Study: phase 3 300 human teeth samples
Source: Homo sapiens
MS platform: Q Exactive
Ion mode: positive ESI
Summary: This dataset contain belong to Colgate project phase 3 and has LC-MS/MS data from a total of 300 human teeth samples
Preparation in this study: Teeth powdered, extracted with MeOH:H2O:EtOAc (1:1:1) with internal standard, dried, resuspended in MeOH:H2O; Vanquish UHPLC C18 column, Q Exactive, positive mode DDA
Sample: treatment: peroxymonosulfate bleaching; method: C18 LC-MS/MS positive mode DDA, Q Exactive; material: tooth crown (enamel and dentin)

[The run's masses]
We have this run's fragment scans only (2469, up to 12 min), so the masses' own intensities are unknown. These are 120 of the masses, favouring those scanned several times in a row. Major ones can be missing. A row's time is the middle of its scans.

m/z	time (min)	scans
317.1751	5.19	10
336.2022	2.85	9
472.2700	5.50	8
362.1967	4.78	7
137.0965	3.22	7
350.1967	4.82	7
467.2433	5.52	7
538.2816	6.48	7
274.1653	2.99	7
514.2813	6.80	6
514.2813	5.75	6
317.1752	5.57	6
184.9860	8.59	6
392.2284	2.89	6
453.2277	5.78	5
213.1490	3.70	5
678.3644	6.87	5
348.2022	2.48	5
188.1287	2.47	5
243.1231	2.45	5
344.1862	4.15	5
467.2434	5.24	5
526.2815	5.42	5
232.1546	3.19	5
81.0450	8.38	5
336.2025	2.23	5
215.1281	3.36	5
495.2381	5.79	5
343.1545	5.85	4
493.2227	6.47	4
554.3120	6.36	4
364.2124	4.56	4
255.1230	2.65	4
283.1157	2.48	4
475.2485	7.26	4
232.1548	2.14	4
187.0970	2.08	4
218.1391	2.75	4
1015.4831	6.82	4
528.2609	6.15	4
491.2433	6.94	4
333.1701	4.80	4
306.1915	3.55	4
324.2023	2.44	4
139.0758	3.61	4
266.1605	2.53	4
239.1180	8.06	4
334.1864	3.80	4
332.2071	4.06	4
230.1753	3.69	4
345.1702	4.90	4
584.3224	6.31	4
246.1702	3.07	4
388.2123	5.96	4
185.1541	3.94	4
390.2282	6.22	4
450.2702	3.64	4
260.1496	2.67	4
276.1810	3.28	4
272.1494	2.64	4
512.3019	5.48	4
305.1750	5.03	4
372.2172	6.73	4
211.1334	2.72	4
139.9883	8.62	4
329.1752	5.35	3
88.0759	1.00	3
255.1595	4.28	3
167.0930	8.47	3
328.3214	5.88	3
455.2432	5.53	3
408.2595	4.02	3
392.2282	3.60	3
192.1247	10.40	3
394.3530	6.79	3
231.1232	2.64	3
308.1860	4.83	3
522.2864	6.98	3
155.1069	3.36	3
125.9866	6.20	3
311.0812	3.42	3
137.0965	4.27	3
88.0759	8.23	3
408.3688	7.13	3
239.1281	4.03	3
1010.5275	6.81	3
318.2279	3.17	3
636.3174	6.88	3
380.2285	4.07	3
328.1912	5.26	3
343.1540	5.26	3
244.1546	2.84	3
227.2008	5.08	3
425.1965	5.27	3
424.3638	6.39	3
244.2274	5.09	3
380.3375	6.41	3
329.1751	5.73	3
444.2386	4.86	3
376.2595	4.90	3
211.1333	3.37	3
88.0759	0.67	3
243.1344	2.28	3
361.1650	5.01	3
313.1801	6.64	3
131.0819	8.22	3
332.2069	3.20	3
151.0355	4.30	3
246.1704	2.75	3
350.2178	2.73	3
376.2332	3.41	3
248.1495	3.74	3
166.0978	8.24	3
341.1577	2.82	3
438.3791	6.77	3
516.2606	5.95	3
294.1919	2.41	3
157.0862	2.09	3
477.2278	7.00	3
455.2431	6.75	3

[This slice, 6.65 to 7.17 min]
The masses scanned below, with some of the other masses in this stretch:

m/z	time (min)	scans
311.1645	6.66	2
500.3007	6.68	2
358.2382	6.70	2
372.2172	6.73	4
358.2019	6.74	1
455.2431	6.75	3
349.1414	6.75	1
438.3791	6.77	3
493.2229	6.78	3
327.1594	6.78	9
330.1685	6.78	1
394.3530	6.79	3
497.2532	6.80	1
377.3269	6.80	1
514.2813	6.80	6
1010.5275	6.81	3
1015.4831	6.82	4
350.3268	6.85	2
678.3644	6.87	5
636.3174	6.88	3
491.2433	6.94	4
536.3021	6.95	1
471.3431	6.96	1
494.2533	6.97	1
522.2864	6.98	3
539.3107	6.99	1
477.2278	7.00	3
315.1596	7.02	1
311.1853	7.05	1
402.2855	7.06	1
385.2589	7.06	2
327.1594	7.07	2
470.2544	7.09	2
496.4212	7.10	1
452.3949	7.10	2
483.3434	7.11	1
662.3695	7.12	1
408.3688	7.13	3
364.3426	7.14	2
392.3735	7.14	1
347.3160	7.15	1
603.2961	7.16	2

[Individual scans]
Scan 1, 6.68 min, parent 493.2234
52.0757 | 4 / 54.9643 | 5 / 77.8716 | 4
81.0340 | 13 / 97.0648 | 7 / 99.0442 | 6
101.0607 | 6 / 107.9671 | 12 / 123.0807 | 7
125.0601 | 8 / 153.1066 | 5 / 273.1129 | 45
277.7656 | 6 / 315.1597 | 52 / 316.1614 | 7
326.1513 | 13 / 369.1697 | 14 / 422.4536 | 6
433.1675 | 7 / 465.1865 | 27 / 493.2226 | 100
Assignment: Small ions: 125.0601 C7H9O2+, 99.0442 C5H7O2+, 97.0648 C6H9O+, 81.0340 C5H5O+. No formula scored well. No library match.

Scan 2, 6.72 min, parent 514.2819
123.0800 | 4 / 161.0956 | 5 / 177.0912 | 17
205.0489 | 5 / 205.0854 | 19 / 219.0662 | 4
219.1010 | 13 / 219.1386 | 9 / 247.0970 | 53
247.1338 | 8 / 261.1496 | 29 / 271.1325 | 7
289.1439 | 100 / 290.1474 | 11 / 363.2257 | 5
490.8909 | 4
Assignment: Likely C=C(C)C(=O)OCCOCCOc1ccc(C(C)(C)c2ccc(OCCOC(=O)C(=C)C)cc2)cc1 or a close isomer (C29H36O7, [M+NH4]+). This scan alone may not settle the call.
Structure candidates for C29H36O7 [M+NH4]+, most likely first:
0.32 C=C(C)C(=O)OCCOCCOc1ccc(C(C)(C)c2ccc(OCCOC(=O)C(=C)C)cc2)cc1
0.68 other

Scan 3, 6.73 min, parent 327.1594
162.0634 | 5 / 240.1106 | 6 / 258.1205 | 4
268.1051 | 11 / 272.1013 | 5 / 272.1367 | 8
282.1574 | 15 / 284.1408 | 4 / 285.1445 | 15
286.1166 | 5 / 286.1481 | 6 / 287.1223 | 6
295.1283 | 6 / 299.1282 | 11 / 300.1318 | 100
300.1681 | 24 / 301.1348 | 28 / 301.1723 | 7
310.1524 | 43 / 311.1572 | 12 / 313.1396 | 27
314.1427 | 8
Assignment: Likely metal adduct ion.

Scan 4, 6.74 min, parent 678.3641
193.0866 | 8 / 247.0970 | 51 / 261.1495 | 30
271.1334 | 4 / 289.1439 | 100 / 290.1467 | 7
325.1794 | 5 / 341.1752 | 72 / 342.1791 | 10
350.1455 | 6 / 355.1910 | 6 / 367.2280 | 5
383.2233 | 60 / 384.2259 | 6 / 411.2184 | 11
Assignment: Best ion formula, uncertain: C39H52NO9+.

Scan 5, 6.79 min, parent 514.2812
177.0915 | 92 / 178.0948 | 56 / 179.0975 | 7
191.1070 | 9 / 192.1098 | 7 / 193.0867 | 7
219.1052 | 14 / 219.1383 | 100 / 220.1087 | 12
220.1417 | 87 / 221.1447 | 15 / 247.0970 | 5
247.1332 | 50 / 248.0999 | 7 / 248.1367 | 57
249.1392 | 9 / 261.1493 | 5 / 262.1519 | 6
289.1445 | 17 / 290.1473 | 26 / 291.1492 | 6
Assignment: Likely C=C(C)C(=O)OCCOCCOc1ccc(C(C)(C)c2ccc(OCCOC(=O)C(=C)C)cc2)cc1 or a close isomer (C29H36O7, [M+NH4]+). This scan alone may not settle the call.
Structure candidates for C29H36O7 [M+NH4]+, most likely first:
0.36 C=C(C)C(=O)OCCOCCOc1ccc(C(C)(C)c2ccc(OCCOC(=O)C(=C)C)cc2)cc1
0.64 other

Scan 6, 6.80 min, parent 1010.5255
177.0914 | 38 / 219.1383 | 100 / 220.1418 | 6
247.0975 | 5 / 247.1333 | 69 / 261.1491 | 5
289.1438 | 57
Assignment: Comes out with scan 2, and together they fit one molecule, C29H36O7, as [M+NH4]+ there and [2M+NH4]+ here. The ion is then C58H76NO14+.

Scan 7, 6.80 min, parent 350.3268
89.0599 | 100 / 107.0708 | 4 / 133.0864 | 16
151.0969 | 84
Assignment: [M+NH4]+ of C19H40O4; a weak lead is 2-[2-(2-tridecoxyethoxy)ethoxy]ethanol, CCCCCCCCCCCCCOCCOCCOCCO or something close to it. Likely class: Organooxygen compounds.

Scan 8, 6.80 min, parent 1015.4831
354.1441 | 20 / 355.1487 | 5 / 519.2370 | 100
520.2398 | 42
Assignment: Appears at about the same time as scan 2, and together they fit one molecule, C29H36O7, as [M+NH4]+ there and [2M+Na]+ here. The ion is then C58H72NaO14+.

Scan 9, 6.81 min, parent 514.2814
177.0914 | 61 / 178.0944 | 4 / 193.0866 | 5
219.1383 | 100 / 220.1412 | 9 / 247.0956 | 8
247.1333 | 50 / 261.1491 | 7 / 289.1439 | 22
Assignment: Best ion formula, uncertain: C29H40NO7+.
Structure candidates for C29H36O7 [M+NH4]+, most likely first:
0.04 CCCc1c(OCCCOc2ccc(C(C)=O)c(O)c2CC2CC2)ccc2c1OC(C(=O)OC)CC2
0.04 C=CCc1c(OCCCOc2ccc3c(c2CCC)OC(C(=O)OC)CC3)ccc(C(C)=O)c1OC
0.03 CCCc1c(OCCCOc2ccc(C(C)=O)c(OC)c2CC2CC2)ccc2c1OC(C(=O)O)CC2
0.89 other

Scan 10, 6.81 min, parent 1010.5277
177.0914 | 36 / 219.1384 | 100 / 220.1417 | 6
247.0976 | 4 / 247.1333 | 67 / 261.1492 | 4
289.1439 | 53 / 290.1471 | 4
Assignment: Elutes with scan 2, and together they fit one molecule, C29H36O7, as [M+NH4]+ there and [2M+NH4]+ here. The ion is then C58H76NO14+.

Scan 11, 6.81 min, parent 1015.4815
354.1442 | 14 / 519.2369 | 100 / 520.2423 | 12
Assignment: Comes out with scan 2, and together they fit one molecule, C29H36O7, as [M+NH4]+ there and [2M+Na]+ here. That would make the ion C58H72NaO14+.

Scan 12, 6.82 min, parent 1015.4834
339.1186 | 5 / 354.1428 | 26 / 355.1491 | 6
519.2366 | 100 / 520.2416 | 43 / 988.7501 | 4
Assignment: Elutes with scan 2, and together they fit one molecule, C29H36O7, as [M+NH4]+ there and [2M+Na]+ here. That would make the ion C58H72NaO14+.

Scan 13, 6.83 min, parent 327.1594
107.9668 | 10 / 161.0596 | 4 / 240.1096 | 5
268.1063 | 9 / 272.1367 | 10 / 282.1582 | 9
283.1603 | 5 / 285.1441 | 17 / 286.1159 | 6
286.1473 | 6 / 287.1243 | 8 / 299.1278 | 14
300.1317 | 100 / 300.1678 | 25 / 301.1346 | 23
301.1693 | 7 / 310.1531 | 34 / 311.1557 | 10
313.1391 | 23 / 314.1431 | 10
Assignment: Likely metal adduct ion.

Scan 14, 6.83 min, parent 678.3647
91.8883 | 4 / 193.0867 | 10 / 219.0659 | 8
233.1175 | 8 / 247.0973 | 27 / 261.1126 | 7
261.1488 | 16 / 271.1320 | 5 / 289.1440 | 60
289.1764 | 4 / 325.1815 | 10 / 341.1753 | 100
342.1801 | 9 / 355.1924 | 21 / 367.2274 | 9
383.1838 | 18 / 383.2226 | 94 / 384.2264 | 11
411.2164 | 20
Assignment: Best ion formula, uncertain: C39H52NO9+.

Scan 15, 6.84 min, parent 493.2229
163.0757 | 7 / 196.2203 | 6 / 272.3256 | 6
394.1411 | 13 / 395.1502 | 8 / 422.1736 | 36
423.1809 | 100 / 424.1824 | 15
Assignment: Tentative formulas, best first: C29H33O7+, score 0.86. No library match.

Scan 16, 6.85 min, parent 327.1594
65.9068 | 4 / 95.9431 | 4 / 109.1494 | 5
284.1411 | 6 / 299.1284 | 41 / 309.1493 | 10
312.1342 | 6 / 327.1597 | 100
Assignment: Neutral losses: H2O to 309.1493, C2H4 to 299.1284. C20H23O4+; most likely C20H22O4 as [M+H]+. No structure assigned.
Structure candidates for C20H22O4 [M+H]+, most likely first:
0.10 Uncinatone, CC1=C(C)C2=CC(=O)c3c(O)c4c(c(O)c3C2(C)CC1)OC(C)C4
0.90 other

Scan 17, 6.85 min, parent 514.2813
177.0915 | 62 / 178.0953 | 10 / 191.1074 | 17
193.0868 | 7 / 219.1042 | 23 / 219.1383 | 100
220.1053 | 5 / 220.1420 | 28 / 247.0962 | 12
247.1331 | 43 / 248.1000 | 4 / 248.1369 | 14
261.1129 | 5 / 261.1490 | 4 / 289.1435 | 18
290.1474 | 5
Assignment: Best ion formula, uncertain: C29H40NO7+. This scan alone may not settle the call.

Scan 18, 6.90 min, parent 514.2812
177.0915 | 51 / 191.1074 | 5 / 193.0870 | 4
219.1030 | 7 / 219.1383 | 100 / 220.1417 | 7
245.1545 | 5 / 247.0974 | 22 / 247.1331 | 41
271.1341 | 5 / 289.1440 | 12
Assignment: Best ion formula, uncertain: C29H40NO7+.
Structure candidates for C29H36O7 [M+NH4]+, most likely first:
0.04 CCCc1c(OCCCOc2ccc(C(C)=O)c(O)c2CC2CC2)ccc2c1OC(C(=O)OC)CC2
0.04 C=CCc1c(OCCCOc2ccc3c(c2CCC)OC(C(=O)OC)CC3)ccc(C(C)=O)c1OC
0.03 CCCc1c(OCCCOc2ccc(C(C)=O)c(OC)c2CC2CC2)ccc2c1OC(C(=O)O)CC2
0.89 other

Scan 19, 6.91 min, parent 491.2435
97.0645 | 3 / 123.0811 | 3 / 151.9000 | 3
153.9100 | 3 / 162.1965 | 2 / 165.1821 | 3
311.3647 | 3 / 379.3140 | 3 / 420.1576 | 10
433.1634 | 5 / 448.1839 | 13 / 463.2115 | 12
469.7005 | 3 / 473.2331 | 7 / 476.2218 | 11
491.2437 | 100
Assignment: Neutral losses: H2O to 473.2331, C2H4 to 463.2115. No formula scored well. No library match.

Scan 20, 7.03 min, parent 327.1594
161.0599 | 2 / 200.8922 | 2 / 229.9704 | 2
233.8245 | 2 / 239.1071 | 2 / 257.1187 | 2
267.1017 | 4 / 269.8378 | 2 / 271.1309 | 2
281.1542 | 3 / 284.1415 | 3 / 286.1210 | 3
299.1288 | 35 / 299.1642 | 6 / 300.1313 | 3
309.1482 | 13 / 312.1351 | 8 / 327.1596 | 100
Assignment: C20H23O4+; most likely C20H22O4 as [M+H]+. No structure assigned.
Structure candidates for C20H22O4 [M+H]+, most likely first:
0.11 Uncinatone, CC1=C(C)C2=CC(=O)c3c(O)c4c(c(O)c3C2(C)CC1)OC(C)C4
0.89 other

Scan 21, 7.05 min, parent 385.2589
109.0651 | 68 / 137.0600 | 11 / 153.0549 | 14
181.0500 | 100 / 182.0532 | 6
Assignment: C21H37O6+; most likely C21H36O6 as [M+H]+. No structure assigned.
Structure candidates for C21H36O6 [M+H]+, most likely first:
0.22 tributyl cyclohexane-1,2,3-tricarboxylate, CCCCOC(=O)C1CCCC(C(=O)OCCCC)C1C(=O)OCCCC
0.15 tributyl cyclohexane-1,2,4-tricarboxylate, CCCCOC(=O)C1CCC(C(=O)OCCCC)C(C(=O)OCCCC)C1
0.09 tris(2-methylpropyl) cyclohexane-1,2,3-tricarboxylate, CC(C)COC(=O)C1CCCC(C(=O)OCC(C)C)C1C(=O)OCC(C)C
0.06 tributyl cyclohexane-1,3,5-tricarboxylate, CCCCOC(=O)C1CC(C(=O)OCCCC)CC(C(=O)OCCCC)C1
0.06 tris(2-methylpropyl) cyclohexane-1,2,4-tricarboxylate, CC(C)COC(=O)C1CCC(C(=O)OCC(C)C)C(C(=O)OCC(C)C)C1
0.42 other

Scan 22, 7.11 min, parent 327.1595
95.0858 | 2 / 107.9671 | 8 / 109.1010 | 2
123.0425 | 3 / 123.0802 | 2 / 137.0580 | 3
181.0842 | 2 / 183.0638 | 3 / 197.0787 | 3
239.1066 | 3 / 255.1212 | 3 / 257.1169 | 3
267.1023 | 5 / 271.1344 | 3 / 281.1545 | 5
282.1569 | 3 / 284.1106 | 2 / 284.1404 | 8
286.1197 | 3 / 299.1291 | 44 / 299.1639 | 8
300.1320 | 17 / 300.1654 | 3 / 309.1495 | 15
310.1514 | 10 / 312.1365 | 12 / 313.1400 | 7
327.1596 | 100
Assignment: The ion is C20H23O4+. May be an in-source fragment.

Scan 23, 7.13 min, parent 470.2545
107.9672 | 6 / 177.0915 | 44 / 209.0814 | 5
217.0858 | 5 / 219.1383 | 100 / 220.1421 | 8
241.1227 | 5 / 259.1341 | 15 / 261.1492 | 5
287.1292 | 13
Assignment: C27H36NO6+; most likely C27H32O6 as [M+NH4]+. No structure assigned.

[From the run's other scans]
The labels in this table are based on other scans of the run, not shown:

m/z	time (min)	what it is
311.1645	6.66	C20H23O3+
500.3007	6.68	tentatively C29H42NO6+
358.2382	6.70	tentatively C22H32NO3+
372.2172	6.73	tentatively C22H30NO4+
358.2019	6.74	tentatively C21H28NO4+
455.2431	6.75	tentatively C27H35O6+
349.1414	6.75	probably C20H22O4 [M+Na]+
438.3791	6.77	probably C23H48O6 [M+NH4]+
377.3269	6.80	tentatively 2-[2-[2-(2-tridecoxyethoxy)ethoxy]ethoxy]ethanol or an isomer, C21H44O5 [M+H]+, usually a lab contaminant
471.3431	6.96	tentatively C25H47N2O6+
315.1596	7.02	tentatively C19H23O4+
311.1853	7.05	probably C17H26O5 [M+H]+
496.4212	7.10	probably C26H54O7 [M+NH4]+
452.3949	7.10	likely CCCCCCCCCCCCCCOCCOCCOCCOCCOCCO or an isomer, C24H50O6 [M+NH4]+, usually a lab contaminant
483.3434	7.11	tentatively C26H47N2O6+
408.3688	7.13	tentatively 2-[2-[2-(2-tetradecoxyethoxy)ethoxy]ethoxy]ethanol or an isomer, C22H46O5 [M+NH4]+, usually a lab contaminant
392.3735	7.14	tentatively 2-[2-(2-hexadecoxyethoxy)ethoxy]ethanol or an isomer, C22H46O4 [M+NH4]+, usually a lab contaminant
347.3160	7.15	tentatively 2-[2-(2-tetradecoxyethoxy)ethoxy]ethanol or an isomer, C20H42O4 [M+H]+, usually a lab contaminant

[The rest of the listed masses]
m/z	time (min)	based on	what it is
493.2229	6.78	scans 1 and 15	unknown
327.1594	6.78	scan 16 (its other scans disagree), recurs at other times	probably C20H22O4 [M+H]+ (perhaps background, or a peak's tail)
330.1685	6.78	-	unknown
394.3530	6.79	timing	probably [M+NH4]+ of the molecule that gives 377.3269 (C21H44O5), usually a lab contaminant
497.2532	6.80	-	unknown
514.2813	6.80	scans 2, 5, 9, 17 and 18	likely C=C(C)C(=O)OCCOCCOc1ccc(C(C)(C)c2ccc(OCCOC(=O)C(=C)C)cc2)cc1 or an isomer, C29H36O7 [M+NH4]+, usually a lab contaminant
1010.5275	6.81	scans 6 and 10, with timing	probably [2M+NH4]+ of the molecule that gives 514.2813 (C29H36O7), usually a lab contaminant
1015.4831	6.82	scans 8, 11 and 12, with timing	probably [2M+Na]+ of the molecule that gives 514.2813 (C29H36O7), usually a lab contaminant
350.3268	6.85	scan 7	tentatively 2-[2-(2-tridecoxyethoxy)ethoxy]ethanol or an isomer, C19H40O4 [M+NH4]+, usually a lab contaminant
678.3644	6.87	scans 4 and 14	tentatively C39H52NO9+
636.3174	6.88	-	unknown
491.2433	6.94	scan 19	unknown
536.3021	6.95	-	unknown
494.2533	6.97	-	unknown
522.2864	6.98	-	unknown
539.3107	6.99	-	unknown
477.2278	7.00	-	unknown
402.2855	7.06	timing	probably [M+NH4]+ of the molecule that gives 385.2589 (C21H36O6)
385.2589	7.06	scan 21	probably C21H36O6 [M+H]+
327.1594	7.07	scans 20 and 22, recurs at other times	probably C20H22O4 [M+H]+ (perhaps background, or a peak's tail)
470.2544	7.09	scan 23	probably C27H32O6 [M+NH4]+
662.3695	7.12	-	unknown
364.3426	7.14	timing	probably [M+NH4]+ of the molecule that gives 347.3160 (tentatively 2-[2-(2-tetradecoxyethoxy)ethoxy]ethanol or an isomer), usually a lab contaminant
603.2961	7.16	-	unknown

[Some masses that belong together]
- At 6.80 min, 2 masses probably come from one molecule, tentatively 2-[2-[2-(2-tridecoxyethoxy)ethoxy]ethoxy]ethanol or an isomer (C21H44O5), usually a lab contaminant: 377.3269 [M+H]+ and 394.3530 [M+NH4]+.
- At 6.80 min, 3 masses probably come from one molecule, likely C=C(C)C(=O)OCCOCCOc1ccc(C(C)(C)c2ccc(OCCOC(=O)C(=C)C)cc2)cc1 or an isomer (C29H36O7), usually a lab contaminant: 514.2813 [M+NH4]+, 1015.4831 [2M+Na]+ and 1010.5275 [2M+NH4]+.
- At 7.06 min, 2 masses probably come from one molecule, C21H36O6: 385.2589 [M+H]+ and 402.2855 [M+NH4]+.
- At 7.15 min, 2 masses probably come from one molecule, tentatively 2-[2-(2-tetradecoxyethoxy)ethoxy]ethanol or an isomer (C20H42O4), usually a lab contaminant: 347.3160 [M+H]+ and 364.3426 [M+NH4]+.